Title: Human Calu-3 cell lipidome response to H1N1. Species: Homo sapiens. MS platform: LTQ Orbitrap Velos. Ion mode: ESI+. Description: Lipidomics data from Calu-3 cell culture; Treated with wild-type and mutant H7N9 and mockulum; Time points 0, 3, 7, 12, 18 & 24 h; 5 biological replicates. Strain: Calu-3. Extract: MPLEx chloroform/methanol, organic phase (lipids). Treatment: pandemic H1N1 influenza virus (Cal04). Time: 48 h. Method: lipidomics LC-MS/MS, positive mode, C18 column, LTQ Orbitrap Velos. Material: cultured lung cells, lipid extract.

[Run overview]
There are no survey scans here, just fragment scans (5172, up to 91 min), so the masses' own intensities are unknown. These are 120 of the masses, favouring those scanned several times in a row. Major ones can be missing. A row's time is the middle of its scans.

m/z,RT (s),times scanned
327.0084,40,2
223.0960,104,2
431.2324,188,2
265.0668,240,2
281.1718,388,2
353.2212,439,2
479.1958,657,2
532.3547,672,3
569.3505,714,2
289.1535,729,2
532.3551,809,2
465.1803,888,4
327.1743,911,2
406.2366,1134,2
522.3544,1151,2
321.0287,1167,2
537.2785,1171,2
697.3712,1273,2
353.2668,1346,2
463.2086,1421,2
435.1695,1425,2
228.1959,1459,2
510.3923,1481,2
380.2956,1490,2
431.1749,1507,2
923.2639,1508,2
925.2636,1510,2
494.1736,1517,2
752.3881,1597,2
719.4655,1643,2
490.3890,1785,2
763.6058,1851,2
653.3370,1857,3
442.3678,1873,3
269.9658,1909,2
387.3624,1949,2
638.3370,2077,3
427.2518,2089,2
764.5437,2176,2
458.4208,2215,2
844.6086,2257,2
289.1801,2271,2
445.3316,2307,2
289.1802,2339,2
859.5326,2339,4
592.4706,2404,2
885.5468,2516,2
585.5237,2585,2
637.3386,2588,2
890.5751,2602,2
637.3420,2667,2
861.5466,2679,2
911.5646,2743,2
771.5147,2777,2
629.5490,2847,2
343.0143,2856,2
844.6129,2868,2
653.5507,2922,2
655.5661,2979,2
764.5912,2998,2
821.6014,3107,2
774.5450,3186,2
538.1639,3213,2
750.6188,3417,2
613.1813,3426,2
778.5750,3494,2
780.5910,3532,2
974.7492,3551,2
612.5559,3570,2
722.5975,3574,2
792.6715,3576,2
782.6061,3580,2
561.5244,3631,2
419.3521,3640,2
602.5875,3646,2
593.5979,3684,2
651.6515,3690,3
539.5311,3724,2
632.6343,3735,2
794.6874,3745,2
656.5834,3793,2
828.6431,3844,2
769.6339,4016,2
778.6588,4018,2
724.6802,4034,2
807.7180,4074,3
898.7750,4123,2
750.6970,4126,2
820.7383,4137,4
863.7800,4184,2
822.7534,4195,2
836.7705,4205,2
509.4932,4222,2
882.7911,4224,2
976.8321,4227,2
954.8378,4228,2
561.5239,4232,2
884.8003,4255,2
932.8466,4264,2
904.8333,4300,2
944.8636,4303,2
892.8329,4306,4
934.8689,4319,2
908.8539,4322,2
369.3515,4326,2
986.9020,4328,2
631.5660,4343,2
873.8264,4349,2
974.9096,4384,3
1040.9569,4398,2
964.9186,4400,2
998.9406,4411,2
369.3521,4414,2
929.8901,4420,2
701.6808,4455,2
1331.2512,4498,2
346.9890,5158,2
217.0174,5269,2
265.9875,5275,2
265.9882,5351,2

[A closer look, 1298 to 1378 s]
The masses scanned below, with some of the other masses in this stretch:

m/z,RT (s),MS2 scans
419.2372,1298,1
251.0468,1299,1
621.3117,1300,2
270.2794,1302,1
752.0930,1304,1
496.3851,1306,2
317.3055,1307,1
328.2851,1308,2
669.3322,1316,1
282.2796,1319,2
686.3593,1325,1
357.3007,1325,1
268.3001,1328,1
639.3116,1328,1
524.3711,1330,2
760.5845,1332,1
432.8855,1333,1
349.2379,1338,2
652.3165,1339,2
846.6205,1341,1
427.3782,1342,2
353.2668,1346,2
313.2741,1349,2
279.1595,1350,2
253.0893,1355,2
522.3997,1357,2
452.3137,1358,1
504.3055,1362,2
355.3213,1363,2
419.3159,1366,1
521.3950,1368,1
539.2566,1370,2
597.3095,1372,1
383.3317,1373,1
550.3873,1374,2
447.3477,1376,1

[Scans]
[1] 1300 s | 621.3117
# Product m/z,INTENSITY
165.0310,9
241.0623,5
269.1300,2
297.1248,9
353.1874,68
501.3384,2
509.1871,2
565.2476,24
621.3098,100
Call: Ion formula probably C33H51O7P2+.
Chance of each structure for C33H50O7P2 [M+H]+: CC(C)(C)c1ccc(OP2(=O)OCC3(CO2)COP(=O)(c2ccc(C(C)(C)C)cc2C(C)(C)C)OC3)c(C(C)(C)C)c1 (in silico) 14%; other 86%
Assigned peaks: 165.0310 = C5H10O4P+; 241.0623 = C11H14O4P+; 297.1248 = C15H22O4P+; 353.1874 = C19H30O4P+; 565.2476 = C29H43O7P2+ (loss of C4H8); 621.3098 = C33H51O7P2+ (precursor)

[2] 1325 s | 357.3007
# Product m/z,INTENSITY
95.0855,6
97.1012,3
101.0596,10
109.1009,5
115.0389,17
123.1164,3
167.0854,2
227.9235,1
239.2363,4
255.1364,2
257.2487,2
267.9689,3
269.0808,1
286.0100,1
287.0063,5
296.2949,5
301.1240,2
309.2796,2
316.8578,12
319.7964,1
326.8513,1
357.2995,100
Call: Ion formula probably C21H41O4+. This scan alone may not settle the call.
Assigned peaks: 95.0855 = C7H11+; 97.1012 = C7H13+; 101.0596 = C5H9O2+; 109.1009 = C8H13+; 115.0389 = C5H7O3+; 123.1164 = C9H15+; 239.2363 = C16H31O+ (loss of C5H10O3); 257.2487 = C16H33O2+ (loss of C5H8O2); 309.2796 = C20H37O2+ (loss of CH4O2); 357.2995 = C21H41O4+ (precursor)

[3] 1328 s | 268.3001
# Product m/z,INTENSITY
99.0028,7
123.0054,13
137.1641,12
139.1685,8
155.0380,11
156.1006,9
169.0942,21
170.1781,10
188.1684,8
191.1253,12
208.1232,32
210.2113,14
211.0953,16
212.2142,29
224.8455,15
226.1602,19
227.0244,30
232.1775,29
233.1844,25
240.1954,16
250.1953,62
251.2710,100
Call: Ion formula probably C18H38N+.

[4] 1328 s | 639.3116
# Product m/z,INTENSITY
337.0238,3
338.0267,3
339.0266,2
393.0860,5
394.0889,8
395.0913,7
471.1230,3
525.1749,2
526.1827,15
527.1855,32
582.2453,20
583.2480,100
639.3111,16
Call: Neutral losses: C4H8 to 583.2480. Formula: undetermined. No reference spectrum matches.

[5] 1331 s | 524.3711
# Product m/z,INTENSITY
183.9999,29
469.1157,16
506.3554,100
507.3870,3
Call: The ion is C26H55NO7P+. This scan alone may not settle the call.

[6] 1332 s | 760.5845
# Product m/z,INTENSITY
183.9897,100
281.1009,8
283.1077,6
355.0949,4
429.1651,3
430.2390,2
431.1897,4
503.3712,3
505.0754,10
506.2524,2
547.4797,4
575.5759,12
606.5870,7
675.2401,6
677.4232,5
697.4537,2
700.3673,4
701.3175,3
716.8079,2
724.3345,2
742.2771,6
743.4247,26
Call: Ion formula probably C42H83NO8P+. This scan alone may not settle the call. Some main peaks are unassigned, so the spectrum may be mixed.

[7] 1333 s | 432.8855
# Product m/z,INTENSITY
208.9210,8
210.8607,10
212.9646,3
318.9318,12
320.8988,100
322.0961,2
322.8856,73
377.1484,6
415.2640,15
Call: Likely inorganic or metal-containing ion.

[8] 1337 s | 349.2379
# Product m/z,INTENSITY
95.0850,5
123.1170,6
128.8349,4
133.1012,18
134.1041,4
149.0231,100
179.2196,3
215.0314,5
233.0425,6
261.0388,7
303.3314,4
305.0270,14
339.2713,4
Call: Formula candidates: C21H33O4+, score 0.51. Top candidate: [M+H]+ of C21H32O4. If C21H33O4+: peaks explained: 149.0231 C8H5O3+, 133.1012 C10H13+, 123.1170 C9H15+, 95.0850 C7H11+. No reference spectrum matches.

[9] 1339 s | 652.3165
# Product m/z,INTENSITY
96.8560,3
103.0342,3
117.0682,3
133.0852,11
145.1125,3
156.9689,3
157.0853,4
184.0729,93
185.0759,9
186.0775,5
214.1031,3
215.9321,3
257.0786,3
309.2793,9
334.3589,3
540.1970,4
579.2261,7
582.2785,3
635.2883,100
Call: Neutral losses: NH3 to 635.2883. Formula: undetermined. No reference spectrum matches.

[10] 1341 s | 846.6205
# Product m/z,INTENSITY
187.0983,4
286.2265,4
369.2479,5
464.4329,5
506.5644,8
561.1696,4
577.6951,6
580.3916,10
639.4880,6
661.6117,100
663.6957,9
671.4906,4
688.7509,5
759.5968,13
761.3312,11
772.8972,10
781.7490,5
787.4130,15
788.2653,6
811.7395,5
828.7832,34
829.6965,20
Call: PS 40:1, C46H88NO10P, [M+H]+; phosphatidylserine by its class-specific fragments.
Assigned peaks: 506.5644 = C35H72N+; 661.6117 = C43H81O4+ (loss of C3H8NO6P)

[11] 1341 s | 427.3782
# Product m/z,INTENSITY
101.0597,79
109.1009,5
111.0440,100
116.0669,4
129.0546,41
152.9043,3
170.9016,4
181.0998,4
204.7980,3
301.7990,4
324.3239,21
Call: Ion C26H51O4+, likely [M+H]+ of C26H50O4; structure open. Class: Fatty Acyls.
Chance of each structure for C26H50O4 [M+H]+: bis(8-methylnonyl) hexanedioate, CC(C)CCCCCCCOC(=O)CCCCC(=O)OCCCCCCCC(C)C 21%; didecyl hexanedioate, CCCCCCCCCCOC(=O)CCCCC(=O)OCCCCCCCCCC 8%; bis(5-methyl-2-propan-2-ylhexyl) hexanedioate, CC(C)CCC(COC(=O)CCCCC(=O)OCC(CCC(C)C)C(C)C)C(C)C 3%; other 68%
Assigned peaks: 101.0597 = C5H9O2+; 109.1009 = C8H13+; 111.0440 = C6H7O2+; 129.0546 = C6H9O3+

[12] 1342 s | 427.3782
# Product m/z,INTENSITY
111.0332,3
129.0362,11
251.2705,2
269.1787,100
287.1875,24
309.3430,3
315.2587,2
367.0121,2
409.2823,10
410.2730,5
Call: The ion is C26H51O4+. This scan alone may not settle the call. Some main peaks are unassigned, so the spectrum may be mixed.

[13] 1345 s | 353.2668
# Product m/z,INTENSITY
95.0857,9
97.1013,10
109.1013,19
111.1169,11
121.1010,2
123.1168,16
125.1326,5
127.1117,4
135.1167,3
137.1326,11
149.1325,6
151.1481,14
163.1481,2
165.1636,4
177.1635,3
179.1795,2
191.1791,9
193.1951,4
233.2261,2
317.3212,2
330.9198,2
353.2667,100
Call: Fragments with one fitting formula: 165.1636 C12H21+, 163.1481 C12H19+, 151.1481 C11H19+, 149.1325 C11H17+, 137.1326 C10H17+, 135.1167 C10H15+, 125.1326 C9H17+, 123.1168 C9H15+, 121.1010 C9H13+, 111.1169 C8H15+, 109.1013 C8H13+, 97.1013 C7H13+, 95.0857 C7H11+. Formula candidates: C21H37O4+, score 0.48. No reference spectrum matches.

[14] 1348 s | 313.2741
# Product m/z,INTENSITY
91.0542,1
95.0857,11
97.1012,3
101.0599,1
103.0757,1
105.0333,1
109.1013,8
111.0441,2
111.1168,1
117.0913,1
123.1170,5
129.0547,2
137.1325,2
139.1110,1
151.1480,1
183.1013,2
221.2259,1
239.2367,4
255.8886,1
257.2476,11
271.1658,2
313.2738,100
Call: Probably MG 16:0, C19H38O4, as [M+H-H2O]+.
Assigned peaks: 91.0542 = C7H7+; 95.0857 = C7H11+; 97.1012 = C7H13+; 101.0599 = C5H9O2+; 103.0757 = C5H11O2+; 109.1013 = C8H13+; 111.0441 = C6H7O2+; 111.1168 = C8H15+; 117.0913 = C6H13O2+ (loss of C13H24O); 123.1170 = C9H15+ (loss of C10H22O3); 129.0547 = C6H9O3+ (loss of C13H28); 137.1325 = C10H17+ (loss of C9H20O3); 139.1110 = C9H15O+ (loss of C10H22O2); 151.1480 = C11H19+ (loss of C8H18O3); 221.2259 = C16H29+ (loss of C3H8O3); 239.2367 = C16H31O+ (loss of C3H6O2); 257.2476 = C16H33O2+ (loss of C3H4O); 313.2738 = C19H37O3+ (precursor)

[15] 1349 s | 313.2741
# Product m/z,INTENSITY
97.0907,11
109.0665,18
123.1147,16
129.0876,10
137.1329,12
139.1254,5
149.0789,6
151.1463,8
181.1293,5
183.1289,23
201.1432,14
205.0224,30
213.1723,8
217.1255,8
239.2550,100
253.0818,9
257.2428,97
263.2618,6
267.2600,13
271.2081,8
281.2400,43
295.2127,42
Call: Ion formula probably C19H37O3+.

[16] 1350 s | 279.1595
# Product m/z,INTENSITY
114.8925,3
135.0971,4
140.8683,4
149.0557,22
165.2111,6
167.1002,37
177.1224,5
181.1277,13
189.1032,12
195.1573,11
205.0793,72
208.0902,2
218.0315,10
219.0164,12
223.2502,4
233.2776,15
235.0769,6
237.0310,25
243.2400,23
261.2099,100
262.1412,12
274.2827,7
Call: The ion is C16H23O4+. This scan alone may not settle the call. Some main peaks are unassigned, so the spectrum may be mixed.

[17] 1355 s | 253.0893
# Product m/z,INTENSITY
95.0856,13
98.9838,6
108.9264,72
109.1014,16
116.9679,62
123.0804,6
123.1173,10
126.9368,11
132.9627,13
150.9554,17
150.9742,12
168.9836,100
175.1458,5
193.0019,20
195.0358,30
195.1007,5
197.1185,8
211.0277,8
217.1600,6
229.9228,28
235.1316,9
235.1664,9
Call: Fragments with one fitting formula: 123.1173 C9H15+, 109.1014 C8H13+, 95.0856 C7H11+. Formula: undetermined. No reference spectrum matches.

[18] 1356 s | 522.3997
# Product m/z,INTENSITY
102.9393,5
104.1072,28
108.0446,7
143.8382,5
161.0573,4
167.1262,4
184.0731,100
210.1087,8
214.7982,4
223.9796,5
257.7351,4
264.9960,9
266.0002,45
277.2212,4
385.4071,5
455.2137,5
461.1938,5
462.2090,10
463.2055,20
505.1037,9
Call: Fragments with one fitting formula: 108.0446 C6H6NO+, 104.1072 C5H14NO+. Often a marker: 104.1072 (choline); isomers are possible. Formula: undetermined. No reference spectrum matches.

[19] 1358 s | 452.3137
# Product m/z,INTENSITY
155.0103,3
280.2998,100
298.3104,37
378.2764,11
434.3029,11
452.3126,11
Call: Tentatively the lipid LPE O-17:1 (C22H46NO6P, [M+H]+).
Assigned peaks: 280.2998 = C19H38N+ (loss of C3H9O6P); 298.3104 = C19H40NO+ (loss of C3H7O5P); 378.2764 = C19H41NO4P+ (loss of C3H6O2); 434.3029 = C22H45NO5P+ (loss of H2O); 452.3126 = C22H47NO6P+ (precursor)

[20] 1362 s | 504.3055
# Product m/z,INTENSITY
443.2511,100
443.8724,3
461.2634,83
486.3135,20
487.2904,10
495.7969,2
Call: Tentatively the lipid LPE 18:0 (C23H48NO7P, [M+Na]+).
Assigned peaks: 443.2511 = C21H41NaO6P+ (loss of C2H7NO); 461.2634 = C21H43NaO7P+ (loss of C2H5N)

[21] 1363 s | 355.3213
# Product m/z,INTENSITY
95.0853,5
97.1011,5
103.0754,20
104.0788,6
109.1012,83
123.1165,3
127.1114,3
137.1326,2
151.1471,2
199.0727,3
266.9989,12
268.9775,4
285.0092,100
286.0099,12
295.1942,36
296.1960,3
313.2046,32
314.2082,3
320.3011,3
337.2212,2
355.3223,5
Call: Fragments with one fitting formula: 109.1012 C8H13+, 103.0754 C5H11O2+, 95.0853 C7H11+. Formula: undetermined. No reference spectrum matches.

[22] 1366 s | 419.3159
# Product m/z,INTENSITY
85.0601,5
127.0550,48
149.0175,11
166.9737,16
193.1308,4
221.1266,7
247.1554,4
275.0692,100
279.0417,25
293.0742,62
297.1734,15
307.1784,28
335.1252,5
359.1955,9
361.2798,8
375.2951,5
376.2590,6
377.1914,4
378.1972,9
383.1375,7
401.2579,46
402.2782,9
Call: Ion formula probably C26H43O4+. Some main peaks are unassigned, so the spectrum may be mixed.

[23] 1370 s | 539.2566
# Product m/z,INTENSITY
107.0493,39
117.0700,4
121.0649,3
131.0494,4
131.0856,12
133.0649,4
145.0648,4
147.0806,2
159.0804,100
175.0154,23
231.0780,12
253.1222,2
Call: Fragments with one fitting formula: 131.0856 C10H11+, 107.0493 C7H7O+. Formula: undetermined. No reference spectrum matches.

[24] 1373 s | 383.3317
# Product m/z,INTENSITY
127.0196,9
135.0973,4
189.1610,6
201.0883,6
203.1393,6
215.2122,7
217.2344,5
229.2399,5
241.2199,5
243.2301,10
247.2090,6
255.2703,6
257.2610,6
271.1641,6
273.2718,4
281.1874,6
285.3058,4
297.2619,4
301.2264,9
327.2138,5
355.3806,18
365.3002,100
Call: Ion formula probably C27H43O+. This scan alone may not settle the call. Some main peaks are unassigned, so the spectrum may be mixed.

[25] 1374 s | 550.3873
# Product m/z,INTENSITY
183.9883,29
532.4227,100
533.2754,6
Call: Ion formula probably C28H57NO7P+. Some main peaks are unassigned, so the spectrum may be mixed.

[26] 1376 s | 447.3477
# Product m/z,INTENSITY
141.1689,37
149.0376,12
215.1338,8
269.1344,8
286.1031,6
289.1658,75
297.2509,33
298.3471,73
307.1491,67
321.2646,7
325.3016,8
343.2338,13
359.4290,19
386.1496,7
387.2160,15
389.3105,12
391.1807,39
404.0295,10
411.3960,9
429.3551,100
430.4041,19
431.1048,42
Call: Ion formula probably C28H47O4+. This scan alone may not settle the call. Some main peaks are unassigned, so the spectrum may be mixed.

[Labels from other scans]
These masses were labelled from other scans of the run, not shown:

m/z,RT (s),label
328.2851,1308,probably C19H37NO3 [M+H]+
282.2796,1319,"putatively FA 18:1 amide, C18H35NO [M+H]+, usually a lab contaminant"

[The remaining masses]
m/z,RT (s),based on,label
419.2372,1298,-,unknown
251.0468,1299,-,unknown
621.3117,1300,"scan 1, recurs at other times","tentatively C33H51O7P2+ (perhaps background, or a peak's tail)"
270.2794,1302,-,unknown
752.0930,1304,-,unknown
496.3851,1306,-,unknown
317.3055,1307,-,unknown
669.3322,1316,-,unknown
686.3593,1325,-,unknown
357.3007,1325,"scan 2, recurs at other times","tentatively C21H41O4+ (perhaps background, or a peak's tail)"
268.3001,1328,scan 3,tentatively C18H38N+
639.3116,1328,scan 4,unknown
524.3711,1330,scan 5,probably C26H55NO7P+
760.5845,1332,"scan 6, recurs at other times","tentatively C42H83NO8P+ (the spectrum may be mixed) (perhaps background, or a peak's tail)"
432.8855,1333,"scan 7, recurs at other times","probably an inorganic or metal-containing ion (perhaps background, or a peak's tail)"
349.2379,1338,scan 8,unknown
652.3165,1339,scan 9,unknown
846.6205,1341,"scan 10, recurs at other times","PS 40:1, C46H88NO10P [M+H]+ (perhaps background, or a peak's tail)"
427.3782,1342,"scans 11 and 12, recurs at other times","probably C26H50O4 [M+H]+ (perhaps background, or a peak's tail)"
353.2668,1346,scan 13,unknown
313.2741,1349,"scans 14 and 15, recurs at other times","likely MG 16:0, C19H38O4 [M+H-H2O]+ (perhaps background, or a peak's tail)"
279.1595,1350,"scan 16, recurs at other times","probably C16H23O4+ (the spectrum may be mixed) (perhaps background, or a peak's tail)"
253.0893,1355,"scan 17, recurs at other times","unknown (perhaps background, or a peak's tail)"
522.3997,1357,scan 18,unknown
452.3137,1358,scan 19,"tentatively LPE O-17:1, C22H46NO6P [M+H]+"
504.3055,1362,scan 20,"tentatively LPE 18:0, C23H48NO7P [M+Na]+"
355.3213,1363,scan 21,unknown
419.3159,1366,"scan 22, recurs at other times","tentatively C26H43O4+ (the spectrum may be mixed) (perhaps background, or a peak's tail)"
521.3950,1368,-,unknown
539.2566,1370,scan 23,unknown
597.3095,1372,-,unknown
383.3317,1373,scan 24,tentatively C27H43O+ (the spectrum may be mixed)
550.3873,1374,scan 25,tentatively C28H57NO7P+ (the spectrum may be mixed)
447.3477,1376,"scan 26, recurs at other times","tentatively C28H47O4+ (the spectrum may be mixed) (perhaps background, or a peak's tail)"